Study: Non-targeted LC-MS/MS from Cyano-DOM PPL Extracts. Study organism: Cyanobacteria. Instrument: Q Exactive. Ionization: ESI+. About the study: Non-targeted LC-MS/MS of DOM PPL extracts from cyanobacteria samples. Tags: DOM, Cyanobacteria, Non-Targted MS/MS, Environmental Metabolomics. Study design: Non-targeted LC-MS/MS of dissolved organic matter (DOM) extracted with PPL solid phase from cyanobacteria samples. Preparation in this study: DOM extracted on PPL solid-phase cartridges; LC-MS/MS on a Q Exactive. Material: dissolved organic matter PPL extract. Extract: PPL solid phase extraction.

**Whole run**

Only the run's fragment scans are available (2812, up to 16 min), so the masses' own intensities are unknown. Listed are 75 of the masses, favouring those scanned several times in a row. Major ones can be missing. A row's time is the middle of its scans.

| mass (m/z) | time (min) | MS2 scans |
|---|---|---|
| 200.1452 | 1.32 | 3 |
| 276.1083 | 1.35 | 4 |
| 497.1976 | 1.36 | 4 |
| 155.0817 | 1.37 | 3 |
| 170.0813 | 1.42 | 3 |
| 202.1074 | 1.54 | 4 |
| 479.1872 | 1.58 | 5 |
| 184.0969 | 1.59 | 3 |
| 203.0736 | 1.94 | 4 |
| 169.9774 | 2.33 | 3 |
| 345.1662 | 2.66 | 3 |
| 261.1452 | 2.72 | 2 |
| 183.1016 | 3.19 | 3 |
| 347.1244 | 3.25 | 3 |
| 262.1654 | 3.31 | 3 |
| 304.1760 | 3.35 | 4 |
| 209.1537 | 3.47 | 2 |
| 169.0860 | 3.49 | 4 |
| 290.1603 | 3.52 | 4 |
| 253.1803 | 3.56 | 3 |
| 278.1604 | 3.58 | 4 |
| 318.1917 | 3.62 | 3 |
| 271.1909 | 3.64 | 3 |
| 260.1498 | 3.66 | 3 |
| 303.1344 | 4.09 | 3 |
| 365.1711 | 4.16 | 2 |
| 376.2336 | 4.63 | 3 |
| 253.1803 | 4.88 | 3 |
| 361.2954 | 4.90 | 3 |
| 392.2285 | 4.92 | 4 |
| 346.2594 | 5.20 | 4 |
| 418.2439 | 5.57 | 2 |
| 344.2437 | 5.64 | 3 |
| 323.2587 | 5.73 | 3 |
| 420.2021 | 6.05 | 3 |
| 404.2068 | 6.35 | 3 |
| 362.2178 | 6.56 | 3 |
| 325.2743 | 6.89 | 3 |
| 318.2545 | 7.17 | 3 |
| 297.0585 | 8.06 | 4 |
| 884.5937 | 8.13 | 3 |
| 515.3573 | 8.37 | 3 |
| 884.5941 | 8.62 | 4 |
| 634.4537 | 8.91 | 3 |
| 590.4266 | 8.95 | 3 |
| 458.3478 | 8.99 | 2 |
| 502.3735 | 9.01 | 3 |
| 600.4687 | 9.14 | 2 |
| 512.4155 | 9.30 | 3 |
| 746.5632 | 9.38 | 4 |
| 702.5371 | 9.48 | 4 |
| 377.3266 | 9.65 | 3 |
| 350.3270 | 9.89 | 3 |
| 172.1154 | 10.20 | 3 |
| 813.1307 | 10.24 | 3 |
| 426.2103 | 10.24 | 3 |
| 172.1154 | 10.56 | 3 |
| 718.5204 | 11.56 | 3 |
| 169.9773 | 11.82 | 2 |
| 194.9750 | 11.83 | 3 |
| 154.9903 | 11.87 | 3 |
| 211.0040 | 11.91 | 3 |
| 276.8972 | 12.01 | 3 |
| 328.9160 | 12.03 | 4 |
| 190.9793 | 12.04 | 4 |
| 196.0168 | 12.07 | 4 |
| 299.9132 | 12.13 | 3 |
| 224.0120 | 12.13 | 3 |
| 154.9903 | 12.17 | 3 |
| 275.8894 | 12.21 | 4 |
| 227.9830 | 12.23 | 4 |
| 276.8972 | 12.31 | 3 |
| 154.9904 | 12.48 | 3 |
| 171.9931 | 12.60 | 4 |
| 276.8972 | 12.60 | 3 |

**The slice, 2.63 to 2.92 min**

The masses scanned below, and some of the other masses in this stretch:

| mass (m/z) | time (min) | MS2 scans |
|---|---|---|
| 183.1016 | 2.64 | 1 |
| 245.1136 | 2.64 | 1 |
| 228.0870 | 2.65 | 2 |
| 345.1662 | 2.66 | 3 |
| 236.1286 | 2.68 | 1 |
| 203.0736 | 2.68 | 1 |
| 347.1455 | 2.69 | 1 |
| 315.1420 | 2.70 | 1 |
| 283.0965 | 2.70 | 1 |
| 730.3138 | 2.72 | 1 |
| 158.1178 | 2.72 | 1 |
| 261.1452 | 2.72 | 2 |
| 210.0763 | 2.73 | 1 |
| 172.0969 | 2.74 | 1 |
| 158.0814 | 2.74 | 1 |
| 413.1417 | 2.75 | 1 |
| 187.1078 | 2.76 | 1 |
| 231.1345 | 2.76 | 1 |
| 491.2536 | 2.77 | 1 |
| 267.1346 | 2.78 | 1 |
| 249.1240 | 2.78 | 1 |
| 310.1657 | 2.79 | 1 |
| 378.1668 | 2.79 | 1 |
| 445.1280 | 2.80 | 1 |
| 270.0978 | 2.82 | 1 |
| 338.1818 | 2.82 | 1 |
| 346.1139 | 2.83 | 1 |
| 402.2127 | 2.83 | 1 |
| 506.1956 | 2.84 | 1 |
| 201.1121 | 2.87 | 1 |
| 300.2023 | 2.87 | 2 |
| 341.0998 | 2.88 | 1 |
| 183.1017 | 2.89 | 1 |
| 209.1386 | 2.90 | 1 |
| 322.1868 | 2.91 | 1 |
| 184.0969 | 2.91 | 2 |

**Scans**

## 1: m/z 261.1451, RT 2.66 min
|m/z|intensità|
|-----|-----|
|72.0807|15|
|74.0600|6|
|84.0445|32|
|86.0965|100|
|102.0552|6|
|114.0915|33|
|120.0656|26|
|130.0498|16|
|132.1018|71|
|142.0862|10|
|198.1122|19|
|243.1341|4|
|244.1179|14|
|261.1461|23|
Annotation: [M+H]+ of C11H20N2O5. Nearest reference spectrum gamma-Glutamylleucine, CC(C)CC(N=C(O)CCC(N)C(=O)O)C(=O)O; the fit is partial, so an isomer is as likely. Compound class: Carboxylic acids and derivatives.
Assigned peaks:
261.1461: C11H21N2O5+ precursor
244.1179: C11H18NO5+ (NH3 lost)
243.1341: C11H19N2O4+ (H2O lost)
198.1122: C10H16NO3+ (CH5NO2 lost)
132.1018: C6H14NO2+ (C5H7NO3 lost)
130.0498: C5H8NO3+ (C6H13NO2 lost)
102.0552: C4H8NO2+ (C7H13NO3 lost)
86.0965: C5H12N+ (C6H9NO5 lost)
84.0445: C4H6NO+ (C7H15NO4 lost)

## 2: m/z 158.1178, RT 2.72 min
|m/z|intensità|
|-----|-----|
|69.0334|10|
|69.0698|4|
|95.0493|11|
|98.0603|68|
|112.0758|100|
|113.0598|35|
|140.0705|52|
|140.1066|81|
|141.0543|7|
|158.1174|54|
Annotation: Likely formula C8H15NO2 ([M+H]+, ion C8H16NO2+). Estimated probability 0.99. Class: Pyrrolidines.
Assigned peaks:
158.1174: C8H16NO2+ precursor
140.1066: C8H14NO+ (H2O lost)
113.0598: C6H9O2+ (C2H7N lost)
112.0758: C6H10NO+ (C2H6O lost)
98.0603: C5H8NO+ (C3H8O lost)
95.0493: C6H7O+
69.0698: C5H9+ (C3H7NO2 lost)
69.0334: C4H5O+ (C4H11NO lost)

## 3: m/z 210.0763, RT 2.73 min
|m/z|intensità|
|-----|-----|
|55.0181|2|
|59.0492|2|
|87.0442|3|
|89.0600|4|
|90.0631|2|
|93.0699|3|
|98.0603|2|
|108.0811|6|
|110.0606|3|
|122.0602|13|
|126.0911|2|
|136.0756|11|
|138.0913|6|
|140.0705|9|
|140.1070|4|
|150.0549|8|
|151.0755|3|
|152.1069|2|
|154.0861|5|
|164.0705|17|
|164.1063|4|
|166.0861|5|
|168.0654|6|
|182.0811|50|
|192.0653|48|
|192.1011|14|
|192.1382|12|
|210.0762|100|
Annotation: Ion formula C10H12NO4+; adduct and structure open. Estimated probability 0.99.
Assigned peaks:
210.0762: C10H12NO4+ precursor
192.0653: C10H10NO3+ (H2O lost)
182.0811: C9H12NO3+ (CO lost)
168.0654: C8H10NO3+ (C2H2O lost)
166.0861: C9H12NO2+ (CO2 lost)
164.0705: C9H10NO2+ (CH2O2 lost)
154.0861: C8H12NO2+ (C2O2 lost)
151.0755: C9H11O2+ (CHNO2 lost)
150.0549: C8H8NO2+ (C2H4O2 lost)
140.0705: C7H10NO2+ (C3H2O2 lost)
138.0913: C8H12NO+ (C2O3 lost)
136.0756: C8H10NO+ (C2H2O3 lost)
126.0911: C7H12NO+ (C3O3 lost)
122.0602: C7H8NO+ (C3H4O3 lost)
110.0606: C6H8NO+ (C4H4O3 lost)
108.0811: C7H10N+ (C3H2O4 lost)
98.0603: C5H8NO+ (C5H4O3 lost)
93.0699: C7H9+ (C3H3NO4 lost)
89.0600: C4H9O2+ (C6H3NO2 lost)
87.0442: C4H7O2+ (C6H5NO2 lost)
59.0492: C3H7O+ (C7H5NO3 lost)
55.0181: C3H3O+ (C7H9NO3 lost)

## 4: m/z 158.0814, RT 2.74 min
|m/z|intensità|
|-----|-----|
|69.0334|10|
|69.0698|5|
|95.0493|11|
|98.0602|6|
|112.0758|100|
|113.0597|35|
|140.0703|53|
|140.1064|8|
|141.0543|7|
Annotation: Ion formula C7H12NO3+; adduct and structure open. Estimated probability 1.00.
Assigned peaks:
141.0543: C7H9O3+ (NH3 lost)
140.0703: C7H10NO2+ (H2O lost)
113.0597: C6H9O2+ (CH3NO lost)
112.0758: C6H10NO+ (CH2O2 lost)
98.0602: C5H8NO+ (C2H4O2 lost)
95.0493: C6H7O+ (CH5NO2 lost)
69.0698: C5H9+ (C2H3NO3 lost)
69.0334: C4H5O+ (C3H7NO2 lost)

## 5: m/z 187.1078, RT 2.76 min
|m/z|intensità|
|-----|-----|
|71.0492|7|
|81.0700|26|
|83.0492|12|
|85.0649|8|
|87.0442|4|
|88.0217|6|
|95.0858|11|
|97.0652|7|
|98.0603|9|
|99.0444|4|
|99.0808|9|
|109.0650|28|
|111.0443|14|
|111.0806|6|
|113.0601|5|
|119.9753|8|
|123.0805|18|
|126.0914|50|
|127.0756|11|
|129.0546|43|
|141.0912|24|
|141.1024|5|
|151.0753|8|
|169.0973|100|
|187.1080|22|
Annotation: [M+H]+ of C8H14N2O3; a weak lead is 3-(2-oxopyrrolidin-1-yl)propylcarbamic acid, O=C(O)NCCCN1CCCC1=O or something close to it. Estimated probability 0.50.
Assigned peaks:
187.1080: C8H15N2O3+ precursor
169.0973: C8H13N2O2+ (H2O lost)
141.1024: C7H13N2O+ (CH2O2 lost)
129.0546: C6H9O3+ (C2H6N2 lost)
127.0756: C7H11O2+ (CH4N2O lost)
126.0914: C7H12NO+ (CH3NO2 lost)
113.0601: C6H9O2+ (C2H6N2O lost)
111.0806: C7H11O+ (CH4N2O2 lost)
111.0443: C6H7O2+ (C2H8N2O lost)
109.0650: C7H9O+ (CH6N2O2 lost)
99.0808: C6H11O+ (C2H4N2O2 lost)
99.0444: C5H7O2+ (C3H8N2O lost)
98.0603: C5H8NO+ (C3H7NO2 lost)
97.0652: C6H9O+ (C2H6N2O2 lost)
95.0858: C7H11+ (CH4N2O3 lost)
87.0442: C4H7O2+ (C4H8N2O lost)
85.0649: C5H9O+ (C3H6N2O2 lost)
83.0492: C5H7O+ (C3H8N2O2 lost)
81.0700: C6H9+ (C2H6N2O3 lost)
71.0492: C4H7O+ (C4H8N2O2 lost)
Candidates for C8H14N2O3 [M+H]+, with the chance of each:
3-(2-oxopyrrolidin-1-yl)propylcarbamic acid, O=C(O)NCCCN1CCCC1=O 0.36
not listed 0.64

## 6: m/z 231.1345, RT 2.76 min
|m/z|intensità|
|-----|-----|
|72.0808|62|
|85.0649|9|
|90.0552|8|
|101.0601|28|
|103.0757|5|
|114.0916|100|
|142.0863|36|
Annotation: Likely formula C10H18N2O4 ([M+H]+, ion C10H19N2O4+). Estimated probability 0.99. Class: Carboxylic acids and derivatives.
Assigned peaks:
142.0863: C7H12NO2+ (C3H7NO2 lost)
114.0916: C6H12NO+ (C4H7NO3 lost)
103.0757: C5H11O2+ (C5H8N2O2 lost)
101.0601: C5H9O2+ (C5H10N2O2 lost)
90.0552: C3H8NO2+ (C7H11NO2 lost)
85.0649: C5H9O+ (C5H10N2O3 lost)
72.0808: C4H10N+ (C6H9NO4 lost)

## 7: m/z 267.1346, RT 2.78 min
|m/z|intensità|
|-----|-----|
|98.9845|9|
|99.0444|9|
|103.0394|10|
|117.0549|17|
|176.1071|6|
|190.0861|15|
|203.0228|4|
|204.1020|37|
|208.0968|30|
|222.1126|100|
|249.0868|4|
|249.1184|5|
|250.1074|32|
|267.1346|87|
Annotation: Ion formula C13H19N2O4+; adduct and structure open. Estimated probability 0.93.
Assigned peaks:
267.1346: C13H19N2O4+ precursor
250.1074: C13H16NO4+ (NH3 lost)
222.1126: C12H16NO3+ (CH3NO lost)
208.0968: C11H14NO3+ (C2H5NO lost)
204.1020: C12H14NO2+ (CH5NO2 lost)
190.0861: C11H12NO2+ (C2H7NO2 lost)
176.1071: C11H14NO+ (C2H5NO3 lost)
117.0549: C5H9O3+ (C8H10N2O lost)
103.0394: C4H7O3+ (C9H12N2O lost)
99.0444: C5H7O2+ (C8H12N2O2 lost)

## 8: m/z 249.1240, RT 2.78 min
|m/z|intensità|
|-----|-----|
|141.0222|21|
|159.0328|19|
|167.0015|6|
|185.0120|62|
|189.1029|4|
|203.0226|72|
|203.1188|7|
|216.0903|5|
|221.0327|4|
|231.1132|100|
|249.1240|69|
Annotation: Tentative composition C13H17N2O3+.

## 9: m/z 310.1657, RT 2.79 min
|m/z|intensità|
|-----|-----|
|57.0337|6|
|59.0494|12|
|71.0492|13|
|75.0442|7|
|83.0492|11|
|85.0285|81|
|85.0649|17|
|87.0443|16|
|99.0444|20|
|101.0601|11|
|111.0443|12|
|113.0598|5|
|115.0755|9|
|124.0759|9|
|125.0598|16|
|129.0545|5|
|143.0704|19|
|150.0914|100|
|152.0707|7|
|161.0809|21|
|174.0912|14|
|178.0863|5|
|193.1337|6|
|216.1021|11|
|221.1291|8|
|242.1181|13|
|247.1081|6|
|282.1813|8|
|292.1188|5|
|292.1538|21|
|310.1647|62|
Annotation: Ion formula C16H24NO5+; adduct and structure open. Estimated probability 0.94.
Assigned peaks:
310.1647: C16H24NO5+ precursor
292.1538: C16H22NO4+ (H2O lost)
242.1181: C15H16NO2+
216.1021: C13H14NO2+
178.0863: C10H12NO2+ (C6H12O3 lost)
174.0912: C11H12NO+ (C5H12O4 lost)
161.0809: C7H13O4+ (C9H11NO lost)
152.0707: C8H10NO2+ (C8H14O3 lost)
150.0914: C9H12NO+ (C7H12O4 lost)
143.0704: C7H11O3+ (C9H13NO2 lost)
129.0545: C6H9O3+ (C10H15NO2 lost)
125.0598: C7H9O2+ (C9H15NO3 lost)
124.0759: C7H10NO+ (C9H14O4 lost)
115.0755: C6H11O2+ (C10H13NO3 lost)
113.0598: C6H9O2+ (C10H15NO3 lost)
111.0443: C6H7O2+ (C10H17NO3 lost)
101.0601: C5H9O2+
99.0444: C5H7O2+
87.0443: C4H7O2+
85.0649: C5H9O+
85.0285: C4H5O2+
83.0492: C5H7O+
75.0442: C3H7O2+
71.0492: C4H7O+
59.0494: C3H7O+
57.0337: C3H5O+

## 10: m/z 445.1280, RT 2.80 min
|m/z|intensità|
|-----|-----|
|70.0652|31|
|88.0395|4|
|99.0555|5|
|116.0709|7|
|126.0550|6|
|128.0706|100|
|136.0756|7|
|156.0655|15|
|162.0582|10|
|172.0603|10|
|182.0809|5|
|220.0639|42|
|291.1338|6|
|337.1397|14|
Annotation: Formula candidates: C18H25N2O9S+ 0.54. The first would be C18H24N2O9S as [M+H]+. Assuming C18H25N2O9S+: assigned product ions: 337.1397 C16H21N2O6+, 291.1338 C15H19N2O4+, 220.0639 C8H14NO4S+, 182.0809 C9H12NO3+, 172.0603 C7H10NO4+, 162.0582 C6H12NO2S+, 156.0655 C7H10NO3+, 136.0756 C8H10NO+, 128.0706 C6H10NO2+, 126.0550 C6H8NO2+, 116.0709 C5H10NO2+, 99.0555 C4H7N2O+, 88.0395 C3H6NO2+, 70.0652 C4H8N+. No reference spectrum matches.

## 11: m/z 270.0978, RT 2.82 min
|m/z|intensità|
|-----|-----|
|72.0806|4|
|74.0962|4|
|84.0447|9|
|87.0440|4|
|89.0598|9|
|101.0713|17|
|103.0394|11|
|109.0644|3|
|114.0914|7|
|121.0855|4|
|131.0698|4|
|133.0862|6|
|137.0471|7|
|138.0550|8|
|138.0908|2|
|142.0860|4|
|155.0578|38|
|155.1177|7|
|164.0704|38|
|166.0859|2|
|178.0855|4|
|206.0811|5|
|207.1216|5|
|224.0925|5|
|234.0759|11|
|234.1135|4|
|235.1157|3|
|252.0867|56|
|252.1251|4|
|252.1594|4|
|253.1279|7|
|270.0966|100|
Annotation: Likely formula C12H15NO6 ([M+H]+, ion C12H16NO6+). Estimated probability 0.83.
Assigned peaks:
270.0966: C12H16NO6+ precursor
252.0867: C12H14NO5+ (H2O lost)
234.0759: C12H12NO4+ (2 H2O lost)
224.0925: C11H14NO4+ (CH2O2 lost)
206.0811: C11H12NO3+ (CH2O2 + H2O lost)
178.0855: C10H12NO2+ (C2H4O4 lost)
166.0859: C9H12NO2+ (C3H4O4 lost)
164.0704: C9H10NO2+ (C3H6O4 lost)
155.0578: C7H9NO3+•
142.0860: C7H12NO2+ (C5H4O4 lost)
138.0908: C8H12NO+ (C4H4O5 lost)
138.0550: C7H8NO2+ (C5H8O4 lost)
137.0471: C7H7NO2+•
133.0862: C6H13O3+ (C6H3NO3 lost)
131.0698: C6H11O3+ (C6H5NO3 lost)
114.0914: C6H12NO+ (C6H4O5 lost)
109.0644: C7H9O+ (C5H7NO5 lost)
103.0394: C4H7O3+ (C8H9NO3 lost)
89.0598: C4H9O2+ (C8H7NO4 lost)
87.0440: C4H7O2+ (C8H9NO4 lost)
84.0447: C4H6NO+ (C8H10O5 lost)
74.0962: C4H12N+ (C8H4O6 lost)
72.0806: C4H10N+ (C8H6O6 lost)

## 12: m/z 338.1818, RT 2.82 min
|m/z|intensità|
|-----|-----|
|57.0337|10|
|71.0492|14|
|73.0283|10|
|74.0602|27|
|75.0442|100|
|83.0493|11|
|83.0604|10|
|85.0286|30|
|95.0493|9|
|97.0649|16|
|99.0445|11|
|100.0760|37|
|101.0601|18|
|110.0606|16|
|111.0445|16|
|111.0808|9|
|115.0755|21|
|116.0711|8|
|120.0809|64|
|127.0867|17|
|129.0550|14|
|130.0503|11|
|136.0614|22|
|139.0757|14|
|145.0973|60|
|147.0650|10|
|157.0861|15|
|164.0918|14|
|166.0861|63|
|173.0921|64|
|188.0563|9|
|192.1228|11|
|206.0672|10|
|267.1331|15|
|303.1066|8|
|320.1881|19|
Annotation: Tentative composition C14H28NO8+. Another ion of the same compound would help confirm this. Estimated probability 0.60.
Assigned peaks:
192.1228: C8H18NO4+ (C6H10O4 lost)
166.0861: C9H12NO2+
164.0918: C6H14NO4+ (C8H14O4 lost)
157.0861: C8H13O3+ (C6H15NO5 lost)
147.0650: C6H11O4+ (C8H17NO4 lost)
139.0757: C8H11O2+
136.0614: C4H10NO4+
130.0503: C5H8NO3+
129.0550: C6H9O3+
120.0809: C8H10N+
116.0711: C5H10NO2+
115.0755: C6H11O2+
111.0808: C7H11O+
111.0445: C6H7O2+
110.0606: C6H8NO+
101.0601: C5H9O2+
100.0760: C5H10NO+
99.0445: C5H7O2+
97.0649: C6H9O+
95.0493: C6H7O+
85.0286: C4H5O2+
83.0493: C5H7O+
75.0442: C3H7O2+
74.0602: C3H8NO+
73.0283: C3H5O2+
71.0492: C4H7O+
57.0337: C3H5O+

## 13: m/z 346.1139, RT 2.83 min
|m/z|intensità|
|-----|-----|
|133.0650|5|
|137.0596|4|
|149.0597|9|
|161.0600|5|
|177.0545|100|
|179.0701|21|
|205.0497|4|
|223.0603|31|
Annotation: Ion formula C14H20NO9+; adduct and structure open. Estimated probability 0.96.
Assigned peaks:
223.0603: C11H11O5+ (C3H9NO4 lost)
205.0497: C11H9O4+
179.0701: C10H11O3+ (C4H9NO6 lost)
177.0545: C10H9O3+ (C4H11NO6 lost)
161.0600: C10H9O2+ (C4H11NO7 lost)
149.0597: C9H9O2+ (C5H11NO7 lost)
137.0596: C8H9O2+
133.0650: C9H9O+

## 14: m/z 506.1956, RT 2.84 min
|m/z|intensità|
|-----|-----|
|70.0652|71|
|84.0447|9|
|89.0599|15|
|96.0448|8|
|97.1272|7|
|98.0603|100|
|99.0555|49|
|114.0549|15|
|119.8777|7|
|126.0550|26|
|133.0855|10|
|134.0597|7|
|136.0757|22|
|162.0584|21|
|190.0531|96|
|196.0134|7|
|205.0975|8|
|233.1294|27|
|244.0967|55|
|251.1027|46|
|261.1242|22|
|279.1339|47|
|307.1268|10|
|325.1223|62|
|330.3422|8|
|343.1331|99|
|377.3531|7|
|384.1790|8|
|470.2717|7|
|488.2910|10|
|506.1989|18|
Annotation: Small ions: 126.0550 C6H8NO2+, 114.0549 C5H8NO2+, 99.0555 C4H7N2O+, 98.0603 C5H8NO+, 96.0448 C5H6NO+, 89.0599 C4H9O2+, 84.0447 C4H6NO+, 70.0652 C4H8N+. Possible markers: 89.0599 (polyethylene glycol unit), 70.0652 (proline immonium). No formula scored well. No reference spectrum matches.

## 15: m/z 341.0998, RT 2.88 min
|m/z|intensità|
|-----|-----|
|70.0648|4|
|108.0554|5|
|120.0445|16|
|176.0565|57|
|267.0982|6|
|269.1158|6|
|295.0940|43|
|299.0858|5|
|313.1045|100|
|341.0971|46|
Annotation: [M+H]+ of C15H12N6O4; best candidate, uncertain: Nc1nc2ncc(CN(C=O)c3ccc(C(=O)O)cc3)nc2c(=O)[nH]1. Estimated probability 0.54.
Assigned peaks:
341.0971: C15H13N6O4+ precursor
313.1045: C14H13N6O3+ (CO lost)
295.0940: C14H11N6O2+ (CH2O2 lost)
269.1158: C13H13N6O+ (C2O3 lost)
267.0982: C13H11N6O+ (C2H2O3 lost)
176.0565: C7H6N5O+ (C8H7NO3 lost)
120.0445: C7H6NO+
108.0554: C5H6N3+
Candidates for C15H12N6O4 [M+H]+, with the chance of each:
Nc1nc2ncc(CN(C=O)c3ccc(C(=O)O)cc3)nc2c(=O)[nH]1 0.54
Nc1nc2ncc(CNc3ccc(C(=O)C(=O)O)cc3)nc2c(=O)[nH]1 0.05
not listed 0.41

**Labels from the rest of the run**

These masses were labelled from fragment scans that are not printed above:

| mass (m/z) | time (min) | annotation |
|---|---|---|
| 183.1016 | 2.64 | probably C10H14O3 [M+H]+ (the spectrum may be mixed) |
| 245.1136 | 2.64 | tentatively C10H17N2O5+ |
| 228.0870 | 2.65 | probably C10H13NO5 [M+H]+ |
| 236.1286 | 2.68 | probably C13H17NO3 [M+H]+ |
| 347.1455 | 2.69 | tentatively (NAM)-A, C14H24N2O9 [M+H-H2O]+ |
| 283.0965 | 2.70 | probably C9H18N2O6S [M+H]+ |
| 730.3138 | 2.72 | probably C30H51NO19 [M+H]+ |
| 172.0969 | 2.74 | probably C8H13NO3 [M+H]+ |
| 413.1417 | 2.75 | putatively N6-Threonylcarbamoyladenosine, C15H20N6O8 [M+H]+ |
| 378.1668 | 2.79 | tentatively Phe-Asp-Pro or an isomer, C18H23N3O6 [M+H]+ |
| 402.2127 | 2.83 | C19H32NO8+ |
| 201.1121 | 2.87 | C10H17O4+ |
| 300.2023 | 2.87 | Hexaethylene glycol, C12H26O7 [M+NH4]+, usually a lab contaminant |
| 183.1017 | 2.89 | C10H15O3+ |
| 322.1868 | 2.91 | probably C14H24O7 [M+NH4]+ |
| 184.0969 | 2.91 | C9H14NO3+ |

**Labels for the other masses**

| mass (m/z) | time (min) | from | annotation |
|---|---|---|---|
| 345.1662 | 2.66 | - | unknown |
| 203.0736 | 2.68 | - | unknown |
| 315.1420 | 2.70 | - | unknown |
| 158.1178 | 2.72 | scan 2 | probably C8H15NO2 [M+H]+ |
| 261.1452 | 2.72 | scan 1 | tentatively gamma-Glutamylleucine or an isomer, C11H20N2O5 [M+H]+ |
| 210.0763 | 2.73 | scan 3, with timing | probably [M+H-H2O]+ of the molecule that gives 228.0870 (C10H13NO5) |
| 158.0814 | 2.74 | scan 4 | C7H12NO3+ |
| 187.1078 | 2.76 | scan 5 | tentatively 3-(2-oxopyrrolidin-1-yl)propylcarbamic acid or an isomer, C8H14N2O3 [M+H]+ |
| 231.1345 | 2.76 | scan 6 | probably C10H18N2O4 [M+H]+ |
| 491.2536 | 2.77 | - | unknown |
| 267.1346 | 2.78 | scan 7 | C13H19N2O4+ |
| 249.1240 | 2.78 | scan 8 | tentatively C13H17N2O3+ |
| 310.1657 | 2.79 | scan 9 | C16H24NO5+ |
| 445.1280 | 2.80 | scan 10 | unknown |
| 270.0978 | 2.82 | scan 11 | probably C12H15NO6 [M+H]+ |
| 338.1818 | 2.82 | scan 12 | tentatively C14H28NO8+ |
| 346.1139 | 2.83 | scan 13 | C14H20NO9+ |
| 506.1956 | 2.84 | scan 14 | unknown |
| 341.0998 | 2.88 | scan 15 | tentatively Nc1nc2ncc(CN(C=O)c3ccc(C(=O)O)cc3)nc2c(=O)[nH]1, C15H12N6O4 [M+H]+ |
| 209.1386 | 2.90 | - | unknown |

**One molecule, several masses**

- At 2.65 min, 2 masses probably come from one molecule, C10H13NO5: 228.0870 [M+H]+ and 210.0763 [M+H-H2O]+.